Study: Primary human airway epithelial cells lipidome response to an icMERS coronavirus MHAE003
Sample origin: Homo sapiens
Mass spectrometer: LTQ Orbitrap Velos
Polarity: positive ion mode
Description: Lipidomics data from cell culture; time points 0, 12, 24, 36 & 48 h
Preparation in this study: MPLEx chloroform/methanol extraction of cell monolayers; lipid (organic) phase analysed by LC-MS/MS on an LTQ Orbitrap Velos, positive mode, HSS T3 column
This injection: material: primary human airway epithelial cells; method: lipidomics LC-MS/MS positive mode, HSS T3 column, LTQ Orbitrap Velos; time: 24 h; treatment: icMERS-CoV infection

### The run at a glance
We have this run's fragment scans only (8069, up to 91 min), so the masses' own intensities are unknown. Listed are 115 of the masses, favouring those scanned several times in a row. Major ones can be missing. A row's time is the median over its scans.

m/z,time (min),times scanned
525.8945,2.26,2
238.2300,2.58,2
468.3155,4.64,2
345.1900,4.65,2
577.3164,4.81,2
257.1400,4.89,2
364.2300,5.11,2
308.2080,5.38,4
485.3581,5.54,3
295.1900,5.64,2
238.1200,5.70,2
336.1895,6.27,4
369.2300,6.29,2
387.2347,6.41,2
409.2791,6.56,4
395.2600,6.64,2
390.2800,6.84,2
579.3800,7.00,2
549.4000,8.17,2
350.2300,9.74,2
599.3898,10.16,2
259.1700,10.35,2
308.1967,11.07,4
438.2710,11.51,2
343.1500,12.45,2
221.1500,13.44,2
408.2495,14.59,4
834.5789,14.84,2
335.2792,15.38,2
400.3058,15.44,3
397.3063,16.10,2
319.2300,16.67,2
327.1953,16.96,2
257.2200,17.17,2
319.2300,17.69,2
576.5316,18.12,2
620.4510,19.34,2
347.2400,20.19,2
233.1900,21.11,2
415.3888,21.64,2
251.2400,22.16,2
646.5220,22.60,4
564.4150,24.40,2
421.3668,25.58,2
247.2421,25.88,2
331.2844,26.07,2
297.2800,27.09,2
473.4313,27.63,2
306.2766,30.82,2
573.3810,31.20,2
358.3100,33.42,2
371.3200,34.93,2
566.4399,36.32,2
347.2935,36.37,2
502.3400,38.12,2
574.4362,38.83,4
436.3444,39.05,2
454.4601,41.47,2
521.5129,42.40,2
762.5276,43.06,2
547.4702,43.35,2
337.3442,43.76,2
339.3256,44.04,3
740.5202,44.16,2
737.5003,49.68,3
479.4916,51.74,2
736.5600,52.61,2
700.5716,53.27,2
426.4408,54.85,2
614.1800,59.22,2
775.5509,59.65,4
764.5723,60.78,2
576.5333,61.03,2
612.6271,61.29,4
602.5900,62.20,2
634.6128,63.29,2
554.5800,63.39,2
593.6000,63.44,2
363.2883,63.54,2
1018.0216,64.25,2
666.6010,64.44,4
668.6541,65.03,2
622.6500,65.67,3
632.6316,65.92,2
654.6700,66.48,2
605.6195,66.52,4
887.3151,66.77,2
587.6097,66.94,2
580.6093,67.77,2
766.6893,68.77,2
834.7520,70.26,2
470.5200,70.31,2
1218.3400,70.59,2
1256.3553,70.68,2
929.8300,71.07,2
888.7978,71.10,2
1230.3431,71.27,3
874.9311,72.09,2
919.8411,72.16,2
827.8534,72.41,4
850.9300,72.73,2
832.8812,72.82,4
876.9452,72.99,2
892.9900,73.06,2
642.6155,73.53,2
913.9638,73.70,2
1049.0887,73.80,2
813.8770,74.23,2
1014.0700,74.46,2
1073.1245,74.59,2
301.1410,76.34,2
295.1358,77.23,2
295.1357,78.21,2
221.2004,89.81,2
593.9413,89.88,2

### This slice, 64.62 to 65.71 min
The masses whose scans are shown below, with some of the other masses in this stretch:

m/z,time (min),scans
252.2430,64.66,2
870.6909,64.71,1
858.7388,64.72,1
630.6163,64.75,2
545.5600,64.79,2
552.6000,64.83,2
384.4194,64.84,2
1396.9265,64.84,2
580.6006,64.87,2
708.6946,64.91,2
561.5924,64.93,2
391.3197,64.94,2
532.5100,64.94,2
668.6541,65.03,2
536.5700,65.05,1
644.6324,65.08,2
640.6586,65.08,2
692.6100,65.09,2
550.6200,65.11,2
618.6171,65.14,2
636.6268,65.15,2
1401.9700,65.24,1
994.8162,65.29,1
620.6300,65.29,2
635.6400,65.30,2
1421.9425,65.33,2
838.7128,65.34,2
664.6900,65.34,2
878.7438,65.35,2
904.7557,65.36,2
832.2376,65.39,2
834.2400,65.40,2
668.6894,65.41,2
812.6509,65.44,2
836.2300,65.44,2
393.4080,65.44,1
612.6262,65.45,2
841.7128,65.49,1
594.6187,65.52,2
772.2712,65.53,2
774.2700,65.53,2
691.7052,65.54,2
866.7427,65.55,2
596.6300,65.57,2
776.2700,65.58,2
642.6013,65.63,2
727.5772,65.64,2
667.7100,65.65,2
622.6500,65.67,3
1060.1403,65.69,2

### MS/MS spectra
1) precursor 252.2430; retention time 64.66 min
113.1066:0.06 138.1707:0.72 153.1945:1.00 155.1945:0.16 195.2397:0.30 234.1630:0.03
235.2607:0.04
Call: Ion formula C15H30N3+; adduct and structure open. This scan alone may not settle the call. Much of the strong signal is not assigned to this ion.

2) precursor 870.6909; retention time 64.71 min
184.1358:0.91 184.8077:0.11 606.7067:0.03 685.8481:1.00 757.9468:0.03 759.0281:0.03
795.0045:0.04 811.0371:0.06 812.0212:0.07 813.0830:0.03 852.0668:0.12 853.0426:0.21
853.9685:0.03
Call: Ion formula probably C50H97NO8P+. This scan alone may not settle the call.

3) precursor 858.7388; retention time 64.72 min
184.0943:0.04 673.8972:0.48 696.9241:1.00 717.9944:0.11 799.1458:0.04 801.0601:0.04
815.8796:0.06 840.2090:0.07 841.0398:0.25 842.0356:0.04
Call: Ion formula probably C50H100NO9+. Much of the strong signal is not assigned to this ion.

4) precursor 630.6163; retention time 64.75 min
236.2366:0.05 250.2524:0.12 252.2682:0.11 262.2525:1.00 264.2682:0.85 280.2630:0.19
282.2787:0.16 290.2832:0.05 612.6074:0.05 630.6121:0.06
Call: ceramide; Cer 42:2;O2; C42H81NO3; [M+H-H2O]+.
Peaks:
630.6121 precursor
612.6074 C42H78NO+ (loss of H2O)
290.2832 C20H36N+
282.2787 C18H36NO+
280.2630 C18H34NO+
264.2682 C18H34N+
262.2525 C18H32N+
252.2682 C17H34N+
250.2524 C17H32N+
236.2366 C16H30N+

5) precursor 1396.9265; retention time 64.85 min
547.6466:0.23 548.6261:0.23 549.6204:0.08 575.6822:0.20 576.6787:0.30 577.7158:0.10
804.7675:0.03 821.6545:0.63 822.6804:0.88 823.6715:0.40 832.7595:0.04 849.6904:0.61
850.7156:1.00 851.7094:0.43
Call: Ion formula probably C75H138NaO17P2+. What was isolated is the M+1 isotope of that ion.

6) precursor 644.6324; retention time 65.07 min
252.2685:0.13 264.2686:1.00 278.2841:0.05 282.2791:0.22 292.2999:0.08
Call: Lipid: Cer 18:1;O2/25:1 (C43H83NO3, [M+H-H2O]+).
Peaks:
292.2999 C20H38N+
282.2791 C18H36NO+
278.2841 C19H36N+
264.2686 C18H34N+
252.2685 C17H34N+

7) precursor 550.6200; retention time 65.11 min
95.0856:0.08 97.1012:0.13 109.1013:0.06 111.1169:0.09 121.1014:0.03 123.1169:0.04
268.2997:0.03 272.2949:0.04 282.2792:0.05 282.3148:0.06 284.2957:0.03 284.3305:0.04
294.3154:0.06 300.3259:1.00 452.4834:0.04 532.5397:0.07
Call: By mass alone: 111.1169 C8H15+, 109.1013 C8H13+, 97.1012 C7H13+, 95.0856 C7H11+.

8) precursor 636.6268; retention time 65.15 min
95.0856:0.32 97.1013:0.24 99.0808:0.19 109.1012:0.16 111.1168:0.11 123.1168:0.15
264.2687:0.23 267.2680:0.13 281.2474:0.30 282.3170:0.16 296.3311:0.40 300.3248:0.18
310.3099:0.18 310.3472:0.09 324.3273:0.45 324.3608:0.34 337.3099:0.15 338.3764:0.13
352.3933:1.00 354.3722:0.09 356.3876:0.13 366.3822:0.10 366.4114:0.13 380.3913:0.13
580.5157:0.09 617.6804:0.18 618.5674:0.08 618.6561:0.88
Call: Probably Cer 41:1;O2, C41H81NO3, as [M+H]+.
Peaks:
366.4114 C25H52N+
356.3876 C23H50NO+
354.3722 C23H48NO+
352.3933 C24H50N+
338.3764 C23H48N+
337.3099 C22H41O2+
324.3608 C22H46N+
324.3273 C21H42NO+
310.3472 C21H44N+
310.3099 C20H40NO+
300.3248 C19H42NO+
296.3311 C20H42N+
282.3170 C19H40N+
281.2474 C18H33O2+
267.2680 C18H35O+
264.2687 C18H34N+
123.1168 C9H15+
111.1168 C8H15+
109.1012 C8H13+
99.0808 C6H11O+
97.1013 C7H13+
95.0856 C7H11+

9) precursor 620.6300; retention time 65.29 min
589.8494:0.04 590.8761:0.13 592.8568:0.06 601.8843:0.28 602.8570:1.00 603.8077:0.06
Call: Reads as inorganic or metal-containing ion. This scan alone may not settle the call.

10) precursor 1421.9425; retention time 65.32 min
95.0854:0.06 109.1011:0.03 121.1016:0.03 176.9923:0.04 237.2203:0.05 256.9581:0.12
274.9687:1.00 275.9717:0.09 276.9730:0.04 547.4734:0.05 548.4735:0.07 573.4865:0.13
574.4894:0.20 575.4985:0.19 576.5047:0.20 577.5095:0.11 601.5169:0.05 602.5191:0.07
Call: Ion formula probably C77H140NaO17P2+.
Peaks:
256.9581 C3H8NaO8P2+
95.0854 C7H11+

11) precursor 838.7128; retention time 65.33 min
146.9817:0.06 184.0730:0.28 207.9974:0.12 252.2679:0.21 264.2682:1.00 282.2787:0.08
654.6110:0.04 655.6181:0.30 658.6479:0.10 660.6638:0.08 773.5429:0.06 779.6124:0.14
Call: HexCer 18:1;O2/26:1, C50H95NO8, [M+H]+; hexosylceramide by its class-specific fragments.
Peaks:
660.6638 C44H86NO2+ (loss of C6H10O6)
658.6479 C44H84NO2+ (loss of C6H12O6)
282.2787 C18H36NO+
264.2682 C18H34N+
252.2679 C17H34N+

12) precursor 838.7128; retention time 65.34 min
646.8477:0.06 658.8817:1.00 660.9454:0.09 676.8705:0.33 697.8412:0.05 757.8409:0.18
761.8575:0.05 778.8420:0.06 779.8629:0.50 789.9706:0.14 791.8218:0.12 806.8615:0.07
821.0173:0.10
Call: Ion formula C50H96NO8+; adduct and structure open. This scan alone may not settle the call. Much of the strong signal is not assigned to this ion.

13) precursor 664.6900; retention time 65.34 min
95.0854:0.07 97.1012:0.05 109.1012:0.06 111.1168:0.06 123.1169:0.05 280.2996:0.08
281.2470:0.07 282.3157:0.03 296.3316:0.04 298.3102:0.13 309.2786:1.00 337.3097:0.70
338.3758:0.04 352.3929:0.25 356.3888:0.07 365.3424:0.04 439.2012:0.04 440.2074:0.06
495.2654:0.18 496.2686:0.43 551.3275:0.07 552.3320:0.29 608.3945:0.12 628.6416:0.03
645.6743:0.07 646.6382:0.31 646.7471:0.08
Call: By mass alone: 111.1168 C8H15+, 109.1012 C8H13+, 97.1012 C7H13+, 95.0854 C7H11+.

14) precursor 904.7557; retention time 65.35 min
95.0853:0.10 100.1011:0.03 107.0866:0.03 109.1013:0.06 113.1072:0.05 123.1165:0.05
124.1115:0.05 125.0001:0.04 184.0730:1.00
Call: By mass alone: 109.1013 C8H13+, 95.0853 C7H11+.

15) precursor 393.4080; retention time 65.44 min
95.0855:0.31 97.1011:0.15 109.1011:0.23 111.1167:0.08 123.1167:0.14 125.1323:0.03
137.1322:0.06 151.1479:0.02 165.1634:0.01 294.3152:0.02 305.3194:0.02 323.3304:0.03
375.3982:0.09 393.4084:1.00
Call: Likely formula C27H52O ([M+H]+, ion C27H53O+).
Possible structures for C27H52O [M+H]+ (probability):
heptacos-18-en-2-one, CCCCCCCCC=CCCCCCCCCCCCCCCCC(C)=O, p=9%
CCCCCCCCC=CCCCCCCCCCCCC(=O)CCCCC (in silico), p=4%
heptacos-18-en-10-one, CCCCCCCCC=CCCCCCCCC(=O)CCCCCCCCC, p=3%
CCCCCCCCC=CCCCCCCCCCCCCCC(=O)CCC (in silico), p=3%
none of these, p=81%
Peaks:
393.4084 precursor
375.3982 C27H51+ (loss of H2O)
323.3304 C22H43O+ (loss of C5H10)
305.3194 C22H41+ (loss of C5H12O)
165.1634 C12H21+
151.1479 C11H19+
137.1322 C10H17+
125.1323 C9H17+
123.1167 C9H15+
111.1167 C8H15+
109.1011 C8H13+
97.1011 C7H13+
95.0855 C7H11+

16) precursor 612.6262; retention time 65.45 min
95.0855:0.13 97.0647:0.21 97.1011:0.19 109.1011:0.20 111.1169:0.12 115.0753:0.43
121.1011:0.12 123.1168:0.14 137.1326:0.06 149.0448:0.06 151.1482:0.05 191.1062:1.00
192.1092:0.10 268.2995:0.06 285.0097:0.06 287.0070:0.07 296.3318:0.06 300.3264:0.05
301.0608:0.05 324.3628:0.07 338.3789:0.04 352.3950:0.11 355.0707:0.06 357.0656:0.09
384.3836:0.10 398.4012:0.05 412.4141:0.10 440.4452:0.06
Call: By mass alone: 137.1326 C10H17+, 123.1168 C9H15+, 121.1011 C9H13+, 111.1169 C8H15+, 109.1011 C8H13+, 97.1011 C7H13+, 95.0855 C7H11+. Ranked ion formulas (unconfirmed): C39H82NO3+ 0.44.

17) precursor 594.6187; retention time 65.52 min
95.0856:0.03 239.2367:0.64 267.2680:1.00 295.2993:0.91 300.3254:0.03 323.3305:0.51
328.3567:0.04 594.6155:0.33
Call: Reads as inorganic or metal-containing ion. This scan alone may not settle the call.

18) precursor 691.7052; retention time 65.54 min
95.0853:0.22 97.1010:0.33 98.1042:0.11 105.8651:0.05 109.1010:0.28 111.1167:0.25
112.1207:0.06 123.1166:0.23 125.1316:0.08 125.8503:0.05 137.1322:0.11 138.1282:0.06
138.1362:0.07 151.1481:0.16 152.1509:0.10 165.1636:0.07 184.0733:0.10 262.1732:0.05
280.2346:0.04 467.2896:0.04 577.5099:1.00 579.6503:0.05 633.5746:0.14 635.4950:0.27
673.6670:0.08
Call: By mass alone: 165.1636 C12H21+, 151.1481 C11H19+, 138.1282 C9H16N+, 137.1322 C10H17+, 125.1316 C9H17+, 123.1166 C9H15+, 111.1167 C8H15+, 109.1010 C8H13+, 97.1010 C7H13+, 95.0853 C7H11+.

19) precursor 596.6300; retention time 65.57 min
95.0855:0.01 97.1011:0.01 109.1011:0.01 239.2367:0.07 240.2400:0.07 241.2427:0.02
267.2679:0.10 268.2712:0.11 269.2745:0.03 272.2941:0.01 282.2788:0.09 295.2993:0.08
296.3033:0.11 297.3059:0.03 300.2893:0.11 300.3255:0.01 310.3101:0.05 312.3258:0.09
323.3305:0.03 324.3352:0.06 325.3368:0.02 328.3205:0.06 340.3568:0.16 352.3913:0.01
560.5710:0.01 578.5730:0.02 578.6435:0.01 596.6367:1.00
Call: Reads as inorganic or metal-containing ion. This scan alone may not settle the call.

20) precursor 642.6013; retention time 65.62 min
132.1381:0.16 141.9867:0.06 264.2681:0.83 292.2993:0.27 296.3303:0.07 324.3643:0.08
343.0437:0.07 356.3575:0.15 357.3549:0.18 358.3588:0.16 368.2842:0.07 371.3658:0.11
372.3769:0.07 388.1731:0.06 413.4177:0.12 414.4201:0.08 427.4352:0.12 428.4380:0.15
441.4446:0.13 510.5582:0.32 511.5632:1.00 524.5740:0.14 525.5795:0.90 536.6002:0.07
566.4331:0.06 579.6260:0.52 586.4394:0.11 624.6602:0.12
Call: Ion formula probably C39H80NO5+.

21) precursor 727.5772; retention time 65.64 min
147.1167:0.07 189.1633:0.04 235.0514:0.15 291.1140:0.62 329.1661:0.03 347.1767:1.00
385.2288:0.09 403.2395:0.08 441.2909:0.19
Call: By mass alone: 147.1167 C11H15+. Ranked ion formulas (unconfirmed): C46H80O4P+ 0.11.

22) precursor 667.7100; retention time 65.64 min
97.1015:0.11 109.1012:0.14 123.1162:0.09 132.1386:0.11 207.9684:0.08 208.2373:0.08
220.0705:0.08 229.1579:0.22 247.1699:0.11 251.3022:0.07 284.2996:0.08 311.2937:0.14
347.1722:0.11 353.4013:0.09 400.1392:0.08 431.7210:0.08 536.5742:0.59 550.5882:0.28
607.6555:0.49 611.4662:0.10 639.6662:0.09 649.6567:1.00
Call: By mass alone: 132.1386 C7H18NO+, 123.1162 C9H15+, 109.1012 C8H13+, 97.1015 C7H13+.

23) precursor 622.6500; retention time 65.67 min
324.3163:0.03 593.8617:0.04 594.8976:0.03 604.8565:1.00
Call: Ion formula probably C41H84NO2+. This scan alone may not settle the call.

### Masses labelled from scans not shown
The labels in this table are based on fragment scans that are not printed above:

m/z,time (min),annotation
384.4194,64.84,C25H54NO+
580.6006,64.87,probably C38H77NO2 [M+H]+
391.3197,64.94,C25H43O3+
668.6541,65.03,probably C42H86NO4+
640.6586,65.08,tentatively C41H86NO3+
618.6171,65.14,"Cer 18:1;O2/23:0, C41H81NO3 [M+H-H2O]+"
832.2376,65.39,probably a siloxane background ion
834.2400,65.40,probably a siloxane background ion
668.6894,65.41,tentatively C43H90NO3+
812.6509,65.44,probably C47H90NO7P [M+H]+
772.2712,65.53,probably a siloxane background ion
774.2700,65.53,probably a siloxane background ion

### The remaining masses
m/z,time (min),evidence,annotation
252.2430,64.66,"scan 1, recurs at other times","probably C15H30N3+ (the spectrum may be mixed) (perhaps background, or a peak's tail)"
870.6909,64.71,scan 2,tentatively C50H97NO8P+
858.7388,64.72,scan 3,tentatively C50H100NO9+ (the spectrum may be mixed)
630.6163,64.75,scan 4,"Cer 42:2;O2, C42H81NO3 [M+H-H2O]+"
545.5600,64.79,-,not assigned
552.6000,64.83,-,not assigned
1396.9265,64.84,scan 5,perhaps an isotope peak of C75H138NaO17P2+
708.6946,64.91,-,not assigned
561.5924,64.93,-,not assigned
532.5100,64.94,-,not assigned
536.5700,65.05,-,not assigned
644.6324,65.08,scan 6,"Cer 18:1;O2/25:1, C43H83NO3 [M+H-H2O]+"
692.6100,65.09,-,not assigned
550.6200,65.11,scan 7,not assigned
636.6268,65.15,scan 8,"likely Cer 41:1;O2, C41H81NO3 [M+H]+"
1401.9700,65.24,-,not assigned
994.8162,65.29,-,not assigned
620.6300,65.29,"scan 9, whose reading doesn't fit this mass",not assigned
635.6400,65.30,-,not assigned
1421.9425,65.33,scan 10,tentatively C77H140NaO17P2+
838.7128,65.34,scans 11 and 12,"HexCer 18:1;O2/26:1, C50H95NO8 [M+H]+"
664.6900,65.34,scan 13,not assigned
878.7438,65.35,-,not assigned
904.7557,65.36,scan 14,not assigned
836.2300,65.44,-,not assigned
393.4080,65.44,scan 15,probably C27H52O [M+H]+
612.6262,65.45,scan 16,not assigned
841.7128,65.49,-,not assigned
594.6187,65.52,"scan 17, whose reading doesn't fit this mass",not assigned
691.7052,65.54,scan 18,not assigned
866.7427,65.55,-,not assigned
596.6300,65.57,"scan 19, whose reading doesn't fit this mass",not assigned
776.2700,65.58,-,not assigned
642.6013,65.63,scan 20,tentatively C39H80NO5+
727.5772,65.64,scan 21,not assigned
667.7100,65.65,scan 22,not assigned
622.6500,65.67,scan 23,tentatively C41H84NO2+
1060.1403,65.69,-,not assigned